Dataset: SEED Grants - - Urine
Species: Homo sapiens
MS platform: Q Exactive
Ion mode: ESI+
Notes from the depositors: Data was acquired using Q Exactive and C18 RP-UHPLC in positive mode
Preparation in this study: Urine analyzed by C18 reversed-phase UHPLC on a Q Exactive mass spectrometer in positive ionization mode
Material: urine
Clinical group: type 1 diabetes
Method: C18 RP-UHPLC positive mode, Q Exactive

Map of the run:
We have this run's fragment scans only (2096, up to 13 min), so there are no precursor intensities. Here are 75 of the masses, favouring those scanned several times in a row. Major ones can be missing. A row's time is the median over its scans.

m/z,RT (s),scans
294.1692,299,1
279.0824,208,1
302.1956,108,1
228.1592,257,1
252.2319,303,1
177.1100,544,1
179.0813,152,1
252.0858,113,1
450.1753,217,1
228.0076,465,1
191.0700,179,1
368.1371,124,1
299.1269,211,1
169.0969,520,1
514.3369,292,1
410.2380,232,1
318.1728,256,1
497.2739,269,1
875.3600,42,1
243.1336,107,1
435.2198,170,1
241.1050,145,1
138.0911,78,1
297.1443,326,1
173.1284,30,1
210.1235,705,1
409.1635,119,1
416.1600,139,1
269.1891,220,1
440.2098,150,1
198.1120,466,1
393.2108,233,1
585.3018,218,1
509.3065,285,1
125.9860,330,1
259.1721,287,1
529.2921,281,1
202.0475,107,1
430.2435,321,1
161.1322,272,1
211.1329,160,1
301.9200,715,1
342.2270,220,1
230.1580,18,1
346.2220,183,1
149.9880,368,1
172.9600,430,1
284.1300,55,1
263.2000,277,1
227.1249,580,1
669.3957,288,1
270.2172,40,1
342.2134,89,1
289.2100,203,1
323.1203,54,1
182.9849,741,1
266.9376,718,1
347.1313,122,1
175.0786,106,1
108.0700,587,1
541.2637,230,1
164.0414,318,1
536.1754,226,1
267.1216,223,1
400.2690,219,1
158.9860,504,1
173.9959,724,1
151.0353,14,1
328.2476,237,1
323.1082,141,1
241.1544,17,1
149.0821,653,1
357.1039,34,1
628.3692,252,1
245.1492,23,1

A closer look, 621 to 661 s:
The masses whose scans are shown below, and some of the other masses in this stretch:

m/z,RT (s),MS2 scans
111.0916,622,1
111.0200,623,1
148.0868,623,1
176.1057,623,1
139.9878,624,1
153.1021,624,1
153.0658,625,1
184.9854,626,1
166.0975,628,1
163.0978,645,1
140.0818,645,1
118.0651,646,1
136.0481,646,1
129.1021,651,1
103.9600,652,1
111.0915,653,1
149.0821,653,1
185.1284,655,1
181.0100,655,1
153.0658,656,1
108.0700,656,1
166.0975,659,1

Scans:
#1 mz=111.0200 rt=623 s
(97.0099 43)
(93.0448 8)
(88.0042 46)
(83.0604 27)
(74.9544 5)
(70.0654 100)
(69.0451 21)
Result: No confident match or formula.

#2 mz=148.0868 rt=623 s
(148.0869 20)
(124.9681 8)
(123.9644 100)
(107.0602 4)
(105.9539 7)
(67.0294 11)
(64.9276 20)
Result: Tentative composition C8H10N3+. Some main peaks are unassigned, so the spectrum may be mixed.

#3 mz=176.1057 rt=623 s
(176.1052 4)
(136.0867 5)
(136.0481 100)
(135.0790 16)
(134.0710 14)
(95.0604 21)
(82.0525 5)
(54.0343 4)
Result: Low-mass fragments fit 136.0867 C7H10N3+, 134.0710 C7H8N3+.

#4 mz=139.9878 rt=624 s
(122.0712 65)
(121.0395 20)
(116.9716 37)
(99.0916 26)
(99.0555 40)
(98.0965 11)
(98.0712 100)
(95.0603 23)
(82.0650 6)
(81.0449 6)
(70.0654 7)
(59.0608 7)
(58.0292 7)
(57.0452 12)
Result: No annotation.

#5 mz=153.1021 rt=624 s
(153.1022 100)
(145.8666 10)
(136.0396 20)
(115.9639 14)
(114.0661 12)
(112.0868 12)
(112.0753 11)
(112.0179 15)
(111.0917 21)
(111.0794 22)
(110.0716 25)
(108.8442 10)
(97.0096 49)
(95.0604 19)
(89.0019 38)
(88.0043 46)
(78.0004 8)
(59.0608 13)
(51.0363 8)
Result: Tentative composition C8H13N2O+.

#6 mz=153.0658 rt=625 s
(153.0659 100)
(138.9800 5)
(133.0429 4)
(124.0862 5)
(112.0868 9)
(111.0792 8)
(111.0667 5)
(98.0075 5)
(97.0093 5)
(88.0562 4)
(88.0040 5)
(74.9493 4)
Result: Tentative composition C7H9N2O2+.

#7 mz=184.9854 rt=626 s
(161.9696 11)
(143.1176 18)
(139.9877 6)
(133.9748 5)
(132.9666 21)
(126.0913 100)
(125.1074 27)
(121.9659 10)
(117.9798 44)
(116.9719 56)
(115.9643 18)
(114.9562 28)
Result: Likely inorganic or metal-containing ion. Confidence 0.80.

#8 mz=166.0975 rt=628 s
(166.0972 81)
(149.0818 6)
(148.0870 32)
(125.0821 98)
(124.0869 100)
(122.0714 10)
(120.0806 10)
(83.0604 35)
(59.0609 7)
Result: Ion C8H12N3O+, likely [M+H]+ of C8H11N3O; structure open. Confidence 0.87.
Structure candidates for C8H11N3O [M+H]+, most likely first:
  N-(2,5-dimethylpyrimidin-4-yl)acetamide, CC(=O)Nc1nc(C)ncc1C (in silico): 0.09
  CC(=O)Nc1cnc(C)nc1C (in silico): 0.04
  CC(=O)Nc1nc(C)cnc1C (in silico): 0.04
  other: 0.83
Peaks:
  166.0972 C8H12N3O+ (precursor)
  148.0870 C8H10N3+
  124.0869 C6H10N3+
  122.0714 C6H8N3+
  83.0604 C4H7N2+
  59.0609 C2H7N2+

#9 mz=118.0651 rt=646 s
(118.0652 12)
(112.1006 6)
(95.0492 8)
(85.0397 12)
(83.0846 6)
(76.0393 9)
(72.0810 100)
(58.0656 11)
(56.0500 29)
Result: The ion is C8H8N+. This scan alone may not settle the call.

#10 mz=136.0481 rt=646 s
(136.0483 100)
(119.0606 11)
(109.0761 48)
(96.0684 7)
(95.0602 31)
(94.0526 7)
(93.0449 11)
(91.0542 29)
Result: Unknown.

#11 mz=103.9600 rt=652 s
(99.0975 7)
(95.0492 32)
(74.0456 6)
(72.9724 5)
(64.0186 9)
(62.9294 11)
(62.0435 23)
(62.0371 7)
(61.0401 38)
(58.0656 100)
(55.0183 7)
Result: Unknown.

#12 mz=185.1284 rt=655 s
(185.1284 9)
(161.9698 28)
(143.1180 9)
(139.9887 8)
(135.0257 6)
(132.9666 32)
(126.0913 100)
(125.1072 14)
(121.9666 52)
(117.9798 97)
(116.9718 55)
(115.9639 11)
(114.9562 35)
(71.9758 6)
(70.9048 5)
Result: Tentatively N-[3-(2-oxopyrrolidin-1-yl)propyl]acetamide, CC(=O)NCCCN1CCCC1=O (C9H16N2O2, [M+H]+). Some main peaks are unassigned, so the spectrum may be mixed.

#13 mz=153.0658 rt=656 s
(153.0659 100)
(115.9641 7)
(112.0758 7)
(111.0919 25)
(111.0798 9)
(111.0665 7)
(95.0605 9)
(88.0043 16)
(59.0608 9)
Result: The ion is C7H9N2O2+. This scan alone may not settle the call.

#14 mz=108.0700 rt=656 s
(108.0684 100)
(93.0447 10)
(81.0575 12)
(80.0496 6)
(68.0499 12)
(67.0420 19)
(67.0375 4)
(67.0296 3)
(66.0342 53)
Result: Low-mass fragments fit 93.0447 C5H5N2+, 80.0496 C5H6N+, 68.0499 C4H6N+, 67.0296 C3H3N2+, 66.0342 C4H4N+.

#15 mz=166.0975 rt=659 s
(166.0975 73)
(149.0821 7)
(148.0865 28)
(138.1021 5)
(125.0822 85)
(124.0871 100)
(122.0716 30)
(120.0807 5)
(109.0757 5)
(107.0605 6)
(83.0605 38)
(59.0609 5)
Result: Ion C8H12N3O+, likely [M+H]+ of C8H11N3O; structure open. Confidence 0.87.
Structure candidates for C8H11N3O [M+H]+, most likely first:
  N-(2,5-dimethylpyrimidin-4-yl)acetamide, CC(=O)Nc1nc(C)ncc1C (in silico): 0.09
  CC(=O)Nc1cnc(C)nc1C (in silico): 0.04
  CC(=O)Nc1nc(C)cnc1C (in silico): 0.04
  other: 0.83
Peaks:
  166.0975 C8H12N3O+ (precursor)
  148.0865 C8H10N3+
  138.1021 C7H12N3+
  124.0871 C6H10N3+
  122.0716 C6H8N3+
  109.0757 C6H9N2+
  107.0605 C6H7N2+
  83.0605 C4H7N2+
  59.0609 C2H7N2+

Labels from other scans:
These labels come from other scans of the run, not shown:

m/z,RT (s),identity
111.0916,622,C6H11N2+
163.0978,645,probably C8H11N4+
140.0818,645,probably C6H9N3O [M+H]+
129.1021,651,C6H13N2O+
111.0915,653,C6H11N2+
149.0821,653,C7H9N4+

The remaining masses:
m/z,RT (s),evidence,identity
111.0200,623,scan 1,unassigned
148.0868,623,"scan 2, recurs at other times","tentatively C8H10N3+ (the spectrum may be mixed) (perhaps background, or a peak's tail)"
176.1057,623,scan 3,unassigned
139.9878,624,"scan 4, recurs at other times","unassigned (perhaps background, or a peak's tail)"
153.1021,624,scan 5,tentatively C8H13N2O+
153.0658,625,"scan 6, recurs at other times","tentatively C7H9N2O2+ (perhaps background, or a peak's tail)"
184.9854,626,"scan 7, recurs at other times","probably an inorganic or metal-containing ion (perhaps background, or a peak's tail)"
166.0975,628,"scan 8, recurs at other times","probably C8H11N3O [M+H]+ (perhaps background, or a peak's tail)"
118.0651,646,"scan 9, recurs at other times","probably C8H8N+ (perhaps background, or a peak's tail)"
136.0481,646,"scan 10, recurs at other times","unassigned (perhaps background, or a peak's tail)"
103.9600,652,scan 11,unassigned
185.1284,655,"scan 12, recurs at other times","tentatively N-[3-(2-oxopyrrolidin-1-yl)propyl]acetamide, C9H16N2O2 [M+H]+ (the spectrum may be mixed) (perhaps background, or a peak's tail)"
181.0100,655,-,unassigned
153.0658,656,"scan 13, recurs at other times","probably C7H9N2O2+ (perhaps background, or a peak's tail)"
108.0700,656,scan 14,unassigned
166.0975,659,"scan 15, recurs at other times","probably C8H11N3O [M+H]+ (perhaps background, or a peak's tail)"